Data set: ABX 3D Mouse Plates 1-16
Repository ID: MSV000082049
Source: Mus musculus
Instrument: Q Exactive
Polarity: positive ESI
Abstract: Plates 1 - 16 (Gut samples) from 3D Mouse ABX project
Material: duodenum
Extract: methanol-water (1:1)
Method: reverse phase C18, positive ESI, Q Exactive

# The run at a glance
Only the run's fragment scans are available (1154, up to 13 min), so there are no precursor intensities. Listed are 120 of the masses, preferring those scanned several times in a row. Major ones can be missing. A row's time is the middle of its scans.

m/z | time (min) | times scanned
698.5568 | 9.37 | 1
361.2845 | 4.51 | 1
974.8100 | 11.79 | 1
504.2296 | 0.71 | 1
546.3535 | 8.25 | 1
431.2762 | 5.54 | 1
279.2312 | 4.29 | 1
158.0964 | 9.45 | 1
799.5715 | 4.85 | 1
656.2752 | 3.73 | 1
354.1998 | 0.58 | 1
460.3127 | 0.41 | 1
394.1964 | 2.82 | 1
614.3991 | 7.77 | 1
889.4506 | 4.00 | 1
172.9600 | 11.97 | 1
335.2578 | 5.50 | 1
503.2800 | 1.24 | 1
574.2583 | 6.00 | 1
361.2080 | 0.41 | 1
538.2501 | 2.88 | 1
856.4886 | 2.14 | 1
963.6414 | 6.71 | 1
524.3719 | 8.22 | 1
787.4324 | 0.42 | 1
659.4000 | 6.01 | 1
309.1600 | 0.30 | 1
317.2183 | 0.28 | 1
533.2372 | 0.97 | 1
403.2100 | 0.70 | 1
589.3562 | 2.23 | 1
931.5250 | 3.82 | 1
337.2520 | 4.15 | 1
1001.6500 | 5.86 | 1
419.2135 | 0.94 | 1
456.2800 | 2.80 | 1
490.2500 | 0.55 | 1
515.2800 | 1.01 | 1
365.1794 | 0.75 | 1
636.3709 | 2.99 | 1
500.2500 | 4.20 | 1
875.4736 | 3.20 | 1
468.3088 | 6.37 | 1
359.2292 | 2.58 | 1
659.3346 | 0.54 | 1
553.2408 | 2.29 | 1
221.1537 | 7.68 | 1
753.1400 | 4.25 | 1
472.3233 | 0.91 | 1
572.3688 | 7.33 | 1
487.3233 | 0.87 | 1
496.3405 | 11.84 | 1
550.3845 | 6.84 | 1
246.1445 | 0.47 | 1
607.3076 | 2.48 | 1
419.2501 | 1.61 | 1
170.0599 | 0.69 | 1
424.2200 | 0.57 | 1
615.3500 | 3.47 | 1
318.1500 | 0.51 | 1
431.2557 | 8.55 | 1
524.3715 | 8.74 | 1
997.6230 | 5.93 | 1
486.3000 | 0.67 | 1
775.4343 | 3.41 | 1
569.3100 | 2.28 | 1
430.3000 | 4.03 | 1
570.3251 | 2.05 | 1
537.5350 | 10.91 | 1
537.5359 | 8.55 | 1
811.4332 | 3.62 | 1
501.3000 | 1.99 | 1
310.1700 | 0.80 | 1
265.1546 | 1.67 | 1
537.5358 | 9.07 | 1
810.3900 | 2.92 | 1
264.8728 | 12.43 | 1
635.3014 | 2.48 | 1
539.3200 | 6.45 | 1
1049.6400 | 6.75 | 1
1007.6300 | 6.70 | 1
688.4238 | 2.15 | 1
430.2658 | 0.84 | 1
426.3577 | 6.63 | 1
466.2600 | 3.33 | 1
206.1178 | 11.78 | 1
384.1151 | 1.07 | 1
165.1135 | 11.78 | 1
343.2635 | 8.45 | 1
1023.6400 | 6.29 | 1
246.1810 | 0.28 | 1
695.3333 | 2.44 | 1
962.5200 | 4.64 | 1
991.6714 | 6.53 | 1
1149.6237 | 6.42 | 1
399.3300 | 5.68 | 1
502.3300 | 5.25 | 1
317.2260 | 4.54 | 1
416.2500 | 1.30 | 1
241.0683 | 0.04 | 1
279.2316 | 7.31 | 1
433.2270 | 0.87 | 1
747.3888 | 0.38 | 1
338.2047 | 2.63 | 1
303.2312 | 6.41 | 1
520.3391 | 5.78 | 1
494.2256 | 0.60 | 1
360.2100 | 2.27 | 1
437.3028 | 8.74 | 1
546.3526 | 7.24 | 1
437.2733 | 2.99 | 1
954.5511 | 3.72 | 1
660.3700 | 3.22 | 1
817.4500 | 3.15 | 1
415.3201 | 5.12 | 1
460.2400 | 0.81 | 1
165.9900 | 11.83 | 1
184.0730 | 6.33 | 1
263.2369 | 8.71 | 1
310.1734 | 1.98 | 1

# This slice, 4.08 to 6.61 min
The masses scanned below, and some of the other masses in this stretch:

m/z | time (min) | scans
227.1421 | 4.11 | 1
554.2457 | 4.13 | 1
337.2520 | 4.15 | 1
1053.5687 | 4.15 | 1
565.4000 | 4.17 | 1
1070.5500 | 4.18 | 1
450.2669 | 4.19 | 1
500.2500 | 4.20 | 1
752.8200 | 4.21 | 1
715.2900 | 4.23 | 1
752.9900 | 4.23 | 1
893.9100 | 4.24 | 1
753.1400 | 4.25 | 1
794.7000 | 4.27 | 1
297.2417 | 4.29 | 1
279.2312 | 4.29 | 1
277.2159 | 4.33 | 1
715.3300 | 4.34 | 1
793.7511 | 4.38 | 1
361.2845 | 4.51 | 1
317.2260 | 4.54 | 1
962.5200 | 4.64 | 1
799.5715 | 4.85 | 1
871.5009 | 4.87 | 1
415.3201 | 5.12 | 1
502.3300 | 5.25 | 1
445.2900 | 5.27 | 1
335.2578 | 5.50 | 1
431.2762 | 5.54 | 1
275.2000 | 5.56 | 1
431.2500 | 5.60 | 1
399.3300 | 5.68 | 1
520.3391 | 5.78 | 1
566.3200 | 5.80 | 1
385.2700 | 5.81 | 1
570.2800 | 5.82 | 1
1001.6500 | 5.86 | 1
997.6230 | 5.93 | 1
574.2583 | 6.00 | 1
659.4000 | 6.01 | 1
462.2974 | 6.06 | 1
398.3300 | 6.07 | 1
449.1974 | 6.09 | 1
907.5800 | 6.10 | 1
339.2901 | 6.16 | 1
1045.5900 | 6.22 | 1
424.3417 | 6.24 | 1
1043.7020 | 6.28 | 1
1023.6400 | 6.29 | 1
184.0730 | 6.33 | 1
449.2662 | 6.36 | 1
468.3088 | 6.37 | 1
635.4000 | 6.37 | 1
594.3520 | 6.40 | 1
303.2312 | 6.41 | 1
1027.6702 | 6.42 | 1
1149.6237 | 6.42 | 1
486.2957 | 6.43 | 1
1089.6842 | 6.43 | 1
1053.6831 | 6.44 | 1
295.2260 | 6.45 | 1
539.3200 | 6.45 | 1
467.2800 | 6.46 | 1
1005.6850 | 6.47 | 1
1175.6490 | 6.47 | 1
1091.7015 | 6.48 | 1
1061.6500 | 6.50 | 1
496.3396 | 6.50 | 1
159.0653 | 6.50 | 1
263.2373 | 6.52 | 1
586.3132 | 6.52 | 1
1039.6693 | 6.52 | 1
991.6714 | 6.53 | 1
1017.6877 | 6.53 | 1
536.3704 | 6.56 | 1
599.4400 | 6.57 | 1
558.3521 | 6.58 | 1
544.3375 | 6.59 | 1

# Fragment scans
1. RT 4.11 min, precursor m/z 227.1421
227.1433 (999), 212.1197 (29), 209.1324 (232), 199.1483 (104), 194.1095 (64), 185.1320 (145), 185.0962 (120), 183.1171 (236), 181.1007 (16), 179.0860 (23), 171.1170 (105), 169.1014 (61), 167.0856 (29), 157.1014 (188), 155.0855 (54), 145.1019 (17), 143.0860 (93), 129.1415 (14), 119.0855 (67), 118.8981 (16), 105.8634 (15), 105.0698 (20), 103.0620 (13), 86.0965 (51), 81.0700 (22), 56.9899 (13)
Losses from the precursor: H2O to 209.1324, CO to 199.1483, C2H2O to 185.1320, C3H6 to 185.0962. Small ions: 171.1170 C13H15+, 169.1014 C13H13+, 157.1014 C12H13+, 155.0855 C12H11+, 145.1019 C11H13+, 143.0860 C11H11+, 119.0855 C9H11+, 105.0698 C8H9+, 81.0700 C6H9+. No formula scored well. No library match.

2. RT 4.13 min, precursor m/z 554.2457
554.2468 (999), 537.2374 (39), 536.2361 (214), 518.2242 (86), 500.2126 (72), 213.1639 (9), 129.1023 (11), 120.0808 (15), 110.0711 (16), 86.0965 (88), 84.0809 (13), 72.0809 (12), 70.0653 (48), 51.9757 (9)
Losses from the precursor: H2O to 536.2361, 2 H2O to 518.2242. Small ions: 120.0808 C8H10N+, 110.0711 C5H8N3+, 86.0965 C5H12N+, 84.0809 C5H10N+, 72.0809 C4H10N+, 70.0653 C4H8N+. Commonly read as 86.0965 (leucine or isoleucine immonium), 70.0653 (proline immonium), though other structures fit. Formula candidates: C24H36N5O10+ 0.22. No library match.

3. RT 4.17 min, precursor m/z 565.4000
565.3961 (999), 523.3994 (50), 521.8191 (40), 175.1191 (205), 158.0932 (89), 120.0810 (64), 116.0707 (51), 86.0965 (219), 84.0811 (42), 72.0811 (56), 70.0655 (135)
Small ions: 120.0810 C8H10N+, 116.0707 C5H10NO2+, 86.0965 C5H12N+, 84.0811 C5H10N+, 72.0811 C4H10N+, 70.0655 C4H8N+. Commonly read as 120.0810 (phenylalanine immonium), 86.0965 (leucine or isoleucine immonium), 84.0811 (lysine or pipecolate immonium), though other structures fit. No formula scored well. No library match.

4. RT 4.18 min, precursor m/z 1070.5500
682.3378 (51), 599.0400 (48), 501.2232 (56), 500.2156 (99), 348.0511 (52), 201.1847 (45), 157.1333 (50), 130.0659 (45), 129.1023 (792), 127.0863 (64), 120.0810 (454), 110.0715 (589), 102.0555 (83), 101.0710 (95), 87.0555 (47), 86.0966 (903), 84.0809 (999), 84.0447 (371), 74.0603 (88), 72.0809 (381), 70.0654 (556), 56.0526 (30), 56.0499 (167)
Small ions: 127.0863 C6H11N2O+, 120.0810 C8H10N+, 110.0715 C5H8N3+, 102.0555 C4H8NO2+, 101.0710 C4H9N2O+, 86.0966 C5H12N+, 84.0809 C5H10N+, 84.0447 C4H6NO+, 74.0603 C3H8NO+, 72.0809 C4H10N+, 70.0654 C4H8N+, 56.0499 C3H6N+. Commonly read as 120.0810 (phenylalanine immonium), 110.0715 (histidine immonium), 86.0966 (leucine or isoleucine immonium), though other structures fit. No formula scored well. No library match.

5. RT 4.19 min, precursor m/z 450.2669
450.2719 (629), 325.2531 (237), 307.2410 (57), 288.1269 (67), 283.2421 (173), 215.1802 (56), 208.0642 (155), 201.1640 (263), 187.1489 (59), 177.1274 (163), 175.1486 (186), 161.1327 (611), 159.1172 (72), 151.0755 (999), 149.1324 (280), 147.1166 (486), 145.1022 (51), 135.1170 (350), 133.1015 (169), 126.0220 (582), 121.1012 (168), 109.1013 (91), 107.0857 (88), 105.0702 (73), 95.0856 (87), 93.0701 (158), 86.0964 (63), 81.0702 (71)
Formula candidates: C25H40NO4S+ 0.89. Assuming C25H40NO4S+: assigned ions: 325.2531 C23H33O+, 307.2410 C23H31+, 288.1269 C13H22NO4S+, 283.2421 C21H31+, 215.1802 C16H23+, 208.0642 C7H14NO4S+, 201.1640 C15H21+, 187.1489 C14H19+, 177.1274 C12H17O+, 175.1486 C13H19+, 161.1327 C12H17+, 159.1172 C12H15+, 151.0755 C9H11O2+, 149.1324 C11H17+, 147.1166 C11H15+, 135.1170 C10H15+, 133.1015 C10H13+, 126.0220 C2H8NO3S+, 121.1012 C9H13+, 109.1013 C8H13+, 107.0857 C8H11+, 105.0702 C8H9+, 95.0856 C7H11+, 93.0701 C7H9+, 86.0964 C5H12N+, 81.0702 C6H9+. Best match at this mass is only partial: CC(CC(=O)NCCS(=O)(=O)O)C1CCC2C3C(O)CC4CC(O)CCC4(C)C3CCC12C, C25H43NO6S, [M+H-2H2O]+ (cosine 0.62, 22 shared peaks). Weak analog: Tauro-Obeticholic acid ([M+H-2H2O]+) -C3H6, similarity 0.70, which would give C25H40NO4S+.

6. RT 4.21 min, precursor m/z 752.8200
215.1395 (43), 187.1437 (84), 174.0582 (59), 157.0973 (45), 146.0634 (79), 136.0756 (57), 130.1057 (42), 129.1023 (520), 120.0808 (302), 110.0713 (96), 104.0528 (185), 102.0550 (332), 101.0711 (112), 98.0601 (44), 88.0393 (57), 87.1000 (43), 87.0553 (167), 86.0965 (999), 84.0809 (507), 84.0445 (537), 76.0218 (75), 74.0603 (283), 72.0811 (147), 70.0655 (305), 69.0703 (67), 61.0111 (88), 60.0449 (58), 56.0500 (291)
Small ions: 136.0756 C8H10NO+, 120.0808 C8H10N+, 110.0713 C5H8N3+, 102.0550 C4H8NO2+, 101.0711 C4H9N2O+, 88.0393 C3H6NO2+, 87.0553 C3H7N2O+, 86.0965 C5H12N+, 84.0809 C5H10N+, 84.0445 C4H6NO+, 74.0603 C3H8NO+, 72.0811 C4H10N+, 70.0655 C4H8N+, 69.0703 C5H9+, 60.0449 C2H6NO+, 56.0500 C3H6N+. Commonly read as 120.0808 (phenylalanine immonium), 86.0965 (leucine or isoleucine immonium), 84.0809 (lysine or pipecolate immonium), though other structures fit. No formula scored well. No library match.

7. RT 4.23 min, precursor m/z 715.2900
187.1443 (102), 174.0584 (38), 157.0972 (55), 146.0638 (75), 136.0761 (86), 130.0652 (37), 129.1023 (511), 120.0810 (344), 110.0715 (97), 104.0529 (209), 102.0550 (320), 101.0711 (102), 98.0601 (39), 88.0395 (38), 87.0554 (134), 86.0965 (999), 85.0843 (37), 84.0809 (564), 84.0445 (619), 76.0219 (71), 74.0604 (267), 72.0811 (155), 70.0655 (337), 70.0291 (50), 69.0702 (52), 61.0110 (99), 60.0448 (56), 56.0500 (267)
Small ions: 157.0972 C7H13N2O2+, 136.0761 C8H10NO+, 120.0810 C8H10N+, 110.0715 C5H8N3+, 102.0550 C4H8NO2+, 101.0711 C4H9N2O+, 87.0554 C3H7N2O+, 86.0965 C5H12N+, 84.0809 C5H10N+, 84.0445 C4H6NO+, 74.0604 C3H8NO+, 72.0811 C4H10N+, 70.0655 C4H8N+, 70.0291 C3H4NO+, 69.0702 C5H9+, 60.0448 C2H6NO+, 56.0500 C3H6N+. Commonly read as 120.0810 (phenylalanine immonium), 86.0965 (leucine or isoleucine immonium), 84.0809 (lysine or pipecolate immonium), though other structures fit. Formula candidates: C37H43N6O7S+ 0.08. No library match.

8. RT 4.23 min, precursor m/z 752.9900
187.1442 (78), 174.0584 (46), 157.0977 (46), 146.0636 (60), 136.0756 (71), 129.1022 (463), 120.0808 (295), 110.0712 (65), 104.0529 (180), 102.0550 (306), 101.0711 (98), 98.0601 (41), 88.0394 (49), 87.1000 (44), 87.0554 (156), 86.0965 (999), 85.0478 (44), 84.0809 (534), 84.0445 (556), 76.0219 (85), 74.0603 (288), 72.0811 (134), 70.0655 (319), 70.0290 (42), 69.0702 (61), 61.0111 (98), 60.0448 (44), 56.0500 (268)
Small ions: 136.0756 C8H10NO+, 120.0808 C8H10N+, 110.0712 C5H8N3+, 102.0550 C4H8NO2+, 101.0711 C4H9N2O+, 87.0554 C3H7N2O+, 86.0965 C5H12N+, 84.0809 C5H10N+, 84.0445 C4H6NO+, 74.0603 C3H8NO+, 72.0811 C4H10N+, 70.0655 C4H8N+, 69.0702 C5H9+, 56.0500 C3H6N+. Commonly read as 120.0808 (phenylalanine immonium), 86.0965 (leucine or isoleucine immonium), 84.0809 (lysine or pipecolate immonium), though other structures fit. No formula scored well. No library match.

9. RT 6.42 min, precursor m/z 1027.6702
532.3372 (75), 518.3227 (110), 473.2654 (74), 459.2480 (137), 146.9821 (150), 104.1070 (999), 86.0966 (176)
Small ions: 104.1070 C5H14NO+, 86.0966 C5H12N+. Commonly read as 104.1070 (choline), though other structures fit. No formula scored well. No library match.

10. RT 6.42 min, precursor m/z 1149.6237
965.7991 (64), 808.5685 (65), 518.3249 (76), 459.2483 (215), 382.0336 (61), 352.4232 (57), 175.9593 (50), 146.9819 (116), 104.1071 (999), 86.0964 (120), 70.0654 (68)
Small ions: 104.1071 C5H14NO+, 86.0964 C5H12N+, 70.0654 C4H8N+. Commonly read as 104.1071 (choline), though other structures fit. No formula scored well. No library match.

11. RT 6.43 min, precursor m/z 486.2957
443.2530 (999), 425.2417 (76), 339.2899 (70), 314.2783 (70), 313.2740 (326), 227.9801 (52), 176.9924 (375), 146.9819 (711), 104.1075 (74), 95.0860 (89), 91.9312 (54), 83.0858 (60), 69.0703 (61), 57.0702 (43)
Ion formula C23H46NNaO6P+; adduct and structure open. This scan alone may not settle the call.
Fragment ions: 57.0702 C4H9+; 69.0703 C5H9+; 83.0858 C6H11+; 95.0860 C7H11+; 104.1075 C5H14NO+; 146.9819 C2H5NaO4P+; 176.9924 C3H7NaO5P+; 313.2740 C19H37O3+ (C4H9NNaO3P lost); 339.2899 C21H39O3+ (C2H7NNaO3P lost); 425.2417 C21H39NaO5P+ (C2H7NO lost); 443.2530 C21H41NaO6P+ (C2H5N lost)

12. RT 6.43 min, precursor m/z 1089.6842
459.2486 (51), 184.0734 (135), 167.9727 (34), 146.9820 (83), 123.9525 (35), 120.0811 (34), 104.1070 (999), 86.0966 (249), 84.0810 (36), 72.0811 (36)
A weak lead: LPC 19:2, C27H52NO7P, [2M+Na]+. Another ion of the same compound would help confirm this.
Fragment ions: 86.0966 C5H12N+; 104.1070 C5H14NO+; 146.9820 C2H5NaO4P+

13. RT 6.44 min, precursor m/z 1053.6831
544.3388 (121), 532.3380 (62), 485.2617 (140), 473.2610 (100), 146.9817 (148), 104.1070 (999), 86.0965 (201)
Small ions: 104.1070 C5H14NO+, 86.0965 C5H12N+. Commonly read as 104.1070 (choline), though other structures fit. No formula scored well. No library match.

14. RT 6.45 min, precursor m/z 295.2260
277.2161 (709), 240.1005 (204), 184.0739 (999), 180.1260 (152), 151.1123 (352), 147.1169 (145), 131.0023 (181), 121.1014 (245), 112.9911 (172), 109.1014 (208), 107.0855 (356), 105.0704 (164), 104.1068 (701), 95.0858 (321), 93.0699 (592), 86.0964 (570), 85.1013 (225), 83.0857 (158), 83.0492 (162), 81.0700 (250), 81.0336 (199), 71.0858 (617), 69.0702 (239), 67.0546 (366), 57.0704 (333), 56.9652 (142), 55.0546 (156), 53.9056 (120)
Losses from the precursor: H2O to 277.2161. Small ions: 151.1123 C10H15O+, 147.1169 C11H15+, 121.1014 C9H13+, 109.1014 C8H13+, 107.0855 C8H11+, 105.0704 C8H9+, 104.1068 C5H14NO+, 95.0858 C7H11+, 93.0699 C7H9+, 86.0964 C5H12N+, 85.1013 C6H13+, 83.0857 C6H11+, 83.0492 C5H7O+, 81.0700 C6H9+, 81.0336 C5H5O+, 71.0858 C5H11+, 69.0702 C5H9+, 67.0546 C5H7+, 57.0704 C4H9+, 55.0546 C4H7+. Commonly read as 104.1068 (choline), though other structures fit. No formula scored well. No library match.

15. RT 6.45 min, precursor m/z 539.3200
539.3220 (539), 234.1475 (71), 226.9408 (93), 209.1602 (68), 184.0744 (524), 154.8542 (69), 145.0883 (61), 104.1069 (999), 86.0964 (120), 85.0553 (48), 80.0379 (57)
Small ions: 104.1069 C5H14NO+, 86.0964 C5H12N+. Commonly read as 104.1069 (choline), though other structures fit. No formula scored well. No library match.

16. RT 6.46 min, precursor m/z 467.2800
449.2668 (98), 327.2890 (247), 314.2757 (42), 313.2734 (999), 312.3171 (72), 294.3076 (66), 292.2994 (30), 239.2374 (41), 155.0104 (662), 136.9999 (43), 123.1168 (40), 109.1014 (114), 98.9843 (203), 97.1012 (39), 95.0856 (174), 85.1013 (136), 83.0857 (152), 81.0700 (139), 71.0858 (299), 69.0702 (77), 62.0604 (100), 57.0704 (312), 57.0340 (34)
Small ions: 109.1014 C8H13+, 95.0856 C7H11+, 85.1013 C6H13+, 83.0857 C6H11+, 81.0700 C6H9+, 71.0858 C5H11+, 69.0702 C5H9+, 62.0604 C2H8NO+, 57.0704 C4H9+. No formula scored well. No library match.

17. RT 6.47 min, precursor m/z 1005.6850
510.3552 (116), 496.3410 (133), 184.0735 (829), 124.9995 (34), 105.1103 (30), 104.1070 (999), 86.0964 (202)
Small ions: 104.1070 C5H14NO+, 86.0964 C5H12N+. Commonly read as 104.1070 (choline), though other structures fit. No formula scored well. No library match.

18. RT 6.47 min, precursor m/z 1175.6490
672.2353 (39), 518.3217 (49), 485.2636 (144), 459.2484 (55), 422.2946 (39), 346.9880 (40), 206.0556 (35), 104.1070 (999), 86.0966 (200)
Small ions: 104.1070 C5H14NO+, 86.0966 C5H12N+. Commonly read as 104.1070 (choline), 86.0966 (leucine or isoleucine immonium), though other structures fit. No formula scored well. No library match.

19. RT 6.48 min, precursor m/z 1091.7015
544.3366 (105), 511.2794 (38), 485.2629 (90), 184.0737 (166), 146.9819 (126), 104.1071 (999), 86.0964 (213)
A weak lead: LPC 20:3, C28H52NO7P, [2M+H]+. Another ion of the same compound would help confirm this.
Fragment ions: 86.0964 C5H12N+; 104.1071 C5H14NO+; 184.0737 C5H15NO4P+

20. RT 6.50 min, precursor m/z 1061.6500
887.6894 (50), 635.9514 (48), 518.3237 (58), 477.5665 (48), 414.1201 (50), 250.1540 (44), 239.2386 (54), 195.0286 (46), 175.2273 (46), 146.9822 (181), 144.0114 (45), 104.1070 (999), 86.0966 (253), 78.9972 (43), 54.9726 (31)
Probably LPC 18:2, C26H50NO7P, as [2M+Na]+. Another ion of the same compound would help confirm this.
Fragment ions: 86.0966 C5H12N+; 104.1070 C5H14NO+; 146.9822 C2H5NaO4P+

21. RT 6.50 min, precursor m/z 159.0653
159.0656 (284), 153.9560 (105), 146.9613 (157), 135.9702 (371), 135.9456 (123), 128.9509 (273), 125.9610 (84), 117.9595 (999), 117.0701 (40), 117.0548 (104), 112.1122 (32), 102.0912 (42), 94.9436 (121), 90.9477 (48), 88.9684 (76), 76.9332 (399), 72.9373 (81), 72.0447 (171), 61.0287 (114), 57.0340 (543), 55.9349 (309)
Ion C7H11O4+, likely [M+H]+ of C7H10O4; structure open.

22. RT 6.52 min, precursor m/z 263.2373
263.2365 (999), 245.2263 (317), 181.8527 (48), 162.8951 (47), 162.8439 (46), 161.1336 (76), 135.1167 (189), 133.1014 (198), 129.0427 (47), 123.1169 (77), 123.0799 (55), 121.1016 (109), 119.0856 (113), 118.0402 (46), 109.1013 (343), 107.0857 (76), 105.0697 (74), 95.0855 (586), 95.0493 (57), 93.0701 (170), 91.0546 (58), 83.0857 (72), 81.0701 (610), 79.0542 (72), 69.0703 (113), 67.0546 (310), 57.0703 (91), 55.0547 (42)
Ion formula C18H31O+; adduct and structure open.
Fragment ions: 55.0547 C4H7+; 57.0703 C4H9+; 67.0546 C5H7+ (C13H24O lost); 69.0703 C5H9+ (C13H22O lost); 79.0542 C6H7+ (C12H24O lost); 81.0701 C6H9+ (C12H22O lost); 83.0857 C6H11+ (C12H20O lost); 91.0546 C7H7+ (C11H24O lost); 93.0701 C7H9+ (C11H22O lost); 95.0493 C6H7O+ (C12H24 lost); 95.0855 C7H11+ (C11H20O lost); 105.0697 C8H9+ (C10H22O lost); 107.0857 C8H11+ (C10H20O lost); 109.1013 C8H13+ (C10H18O lost); 119.0856 C9H11+ (C9H20O lost); 121.1016 C9H13+ (C9H18O lost); 123.0799 C8H11O+ (C10H20 lost); 123.1169 C9H15+ (C9H16O lost); 133.1014 C10H13+ (C8H18O lost); 135.1167 C10H15+ (C8H16O lost); 245.2263 C18H29+ (H2O lost); 263.2365 precursor

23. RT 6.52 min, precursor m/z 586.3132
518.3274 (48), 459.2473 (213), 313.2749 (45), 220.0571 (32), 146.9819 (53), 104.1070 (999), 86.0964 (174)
Small ions: 104.1070 C5H14NO+, 86.0964 C5H12N+. Commonly read as 104.1070 (choline), 86.0964 (leucine or isoleucine immonium), though other structures fit. No formula scored well. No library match.

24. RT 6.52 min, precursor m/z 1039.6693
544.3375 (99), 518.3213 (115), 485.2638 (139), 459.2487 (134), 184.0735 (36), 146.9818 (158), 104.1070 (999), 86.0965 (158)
Elutes with scan 20, and together they fit one molecule, C26H50NO7P, as [2M+Na]+ there and [2M+H]+ here. Probably LPC 18:2, C26H50NO7P, as [2M+H]+. Another ion of the same compound would help confirm this.
Fragment ions: 86.0965 C5H12N+; 104.1070 C5H14NO+; 459.2487 C25H35N2O6+

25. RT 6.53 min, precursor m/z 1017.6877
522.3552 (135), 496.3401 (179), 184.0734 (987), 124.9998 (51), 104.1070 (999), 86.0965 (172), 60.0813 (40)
Small ions: 104.1070 C5H14NO+, 86.0965 C5H12N+. Commonly read as 104.1070 (choline), though other structures fit. No formula scored well. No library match.

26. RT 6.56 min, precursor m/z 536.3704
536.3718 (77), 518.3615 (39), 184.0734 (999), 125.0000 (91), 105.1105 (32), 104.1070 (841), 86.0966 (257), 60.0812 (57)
LPC 19:1, C27H54NO7P, [M+H]+; lysophosphatidylcholine by its class-specific fragments. Double-bond position and branching are not determined.
Fragment ions: 60.0812 C3H10N+; 86.0966 C5H12N+; 104.1070 C5H14NO+; 125.0000 C2H6O4P+; 184.0734 C5H15NO4P+; 536.3718 precursor

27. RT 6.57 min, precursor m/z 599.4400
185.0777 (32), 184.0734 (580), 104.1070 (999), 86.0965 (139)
Small ions: 104.1070 C5H14NO+, 86.0965 C5H12N+. Commonly read as 104.1070 (choline), though other structures fit. No formula scored well. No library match.

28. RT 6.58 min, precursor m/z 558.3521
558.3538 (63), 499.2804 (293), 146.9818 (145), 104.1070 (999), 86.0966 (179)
Elutes with scan 26, and together they fit one molecule, C27H54NO7P, as [M+H]+ there and [M+Na]+ here. A weak lead: LPC 19:1, C27H54NO7P, [M+Na]+.
Fragment ions: 86.0966 C5H12N+; 104.1070 C5H14NO+; 146.9818 C2H5NaO4P+; 499.2804 C24H45NaO7P+ (C3H9N lost); 558.3538 precursor

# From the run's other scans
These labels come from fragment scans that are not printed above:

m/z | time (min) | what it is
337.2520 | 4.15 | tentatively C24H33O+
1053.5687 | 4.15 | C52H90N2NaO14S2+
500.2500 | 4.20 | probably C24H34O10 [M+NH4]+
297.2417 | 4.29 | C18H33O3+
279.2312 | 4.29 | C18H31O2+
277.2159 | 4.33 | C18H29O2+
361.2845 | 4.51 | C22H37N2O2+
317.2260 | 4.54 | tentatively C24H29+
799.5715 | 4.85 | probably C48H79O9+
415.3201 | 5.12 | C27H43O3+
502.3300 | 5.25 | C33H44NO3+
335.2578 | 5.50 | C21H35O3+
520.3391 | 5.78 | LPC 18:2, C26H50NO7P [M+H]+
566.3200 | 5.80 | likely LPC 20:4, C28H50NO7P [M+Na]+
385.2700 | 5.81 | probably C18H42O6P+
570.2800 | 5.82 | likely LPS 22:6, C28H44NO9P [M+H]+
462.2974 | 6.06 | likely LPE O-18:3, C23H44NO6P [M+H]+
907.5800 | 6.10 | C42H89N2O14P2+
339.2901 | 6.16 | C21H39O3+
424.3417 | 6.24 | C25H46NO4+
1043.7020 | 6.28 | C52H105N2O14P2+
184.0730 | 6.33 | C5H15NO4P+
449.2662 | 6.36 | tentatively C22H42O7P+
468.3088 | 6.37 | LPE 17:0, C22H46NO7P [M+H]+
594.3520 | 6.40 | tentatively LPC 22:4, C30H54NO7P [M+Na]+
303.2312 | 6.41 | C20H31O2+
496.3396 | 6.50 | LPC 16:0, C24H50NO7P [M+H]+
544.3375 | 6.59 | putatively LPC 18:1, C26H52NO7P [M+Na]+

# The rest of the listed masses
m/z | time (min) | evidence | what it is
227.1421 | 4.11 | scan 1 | not assigned
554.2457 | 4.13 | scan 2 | not assigned
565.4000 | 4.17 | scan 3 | not assigned
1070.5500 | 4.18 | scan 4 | not assigned
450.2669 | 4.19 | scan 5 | not assigned
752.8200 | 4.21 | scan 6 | not assigned
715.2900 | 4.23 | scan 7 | not assigned
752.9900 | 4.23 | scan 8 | not assigned
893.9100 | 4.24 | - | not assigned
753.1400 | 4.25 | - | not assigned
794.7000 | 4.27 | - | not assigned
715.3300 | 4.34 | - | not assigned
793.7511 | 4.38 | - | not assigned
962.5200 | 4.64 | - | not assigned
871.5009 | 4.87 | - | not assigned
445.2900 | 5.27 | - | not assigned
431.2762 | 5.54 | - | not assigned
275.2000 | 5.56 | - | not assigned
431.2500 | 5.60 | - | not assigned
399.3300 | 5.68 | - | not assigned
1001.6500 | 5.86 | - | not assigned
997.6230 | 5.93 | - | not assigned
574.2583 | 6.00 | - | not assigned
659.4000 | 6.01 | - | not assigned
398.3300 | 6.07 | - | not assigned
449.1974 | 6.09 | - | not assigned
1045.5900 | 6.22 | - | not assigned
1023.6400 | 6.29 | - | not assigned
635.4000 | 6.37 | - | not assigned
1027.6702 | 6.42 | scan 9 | not assigned
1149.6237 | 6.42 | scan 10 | not assigned
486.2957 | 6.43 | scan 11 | probably C23H46NNaO6P+
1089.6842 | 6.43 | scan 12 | tentatively LPC 19:2, C27H52NO7P [2M+Na]+
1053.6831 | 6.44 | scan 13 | not assigned
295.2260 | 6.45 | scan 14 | not assigned
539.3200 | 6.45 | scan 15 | not assigned
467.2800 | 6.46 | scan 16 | not assigned
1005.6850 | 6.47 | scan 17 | not assigned
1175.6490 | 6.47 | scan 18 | not assigned
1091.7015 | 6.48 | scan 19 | tentatively LPC 20:3, C28H52NO7P [2M+H]+
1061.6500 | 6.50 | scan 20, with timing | probably [2M+Na]+ of the molecule that gives 1039.6693 (likely LPC 18:2)
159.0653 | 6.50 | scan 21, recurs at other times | probably C7H10O4 [M+H]+ (perhaps background, or a peak's tail)
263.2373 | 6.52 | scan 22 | C18H31O+
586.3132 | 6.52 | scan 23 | not assigned
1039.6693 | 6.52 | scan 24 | likely LPC 18:2, C26H50NO7P [2M+H]+
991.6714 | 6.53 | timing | probably [2M+H]+ of the molecule that gives 496.3396 (LPC 16:0)
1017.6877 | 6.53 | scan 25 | not assigned
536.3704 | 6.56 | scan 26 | LPC 19:1, C27H54NO7P [M+H]+
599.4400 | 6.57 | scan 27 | not assigned
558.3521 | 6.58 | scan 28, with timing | probably [M+Na]+ of the molecule that gives 536.3704 (LPC 19:1)

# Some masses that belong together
- At 6.50 min, 2 masses probably come from one molecule, LPC 16:0 (C24H50NO7P): 496.3396 [M+H]+ and 991.6714 [2M+H]+.
- At 6.52 min, 2 masses probably come from one molecule, likely LPC 18:2 (C26H50NO7P): 1039.6693 [2M+H]+ and 1061.6500 [2M+Na]+.
- At 6.56 min, 2 masses probably come from one molecule, LPC 19:1 (C27H54NO7P): 536.3704 [M+H]+ and 558.3521 [M+Na]+.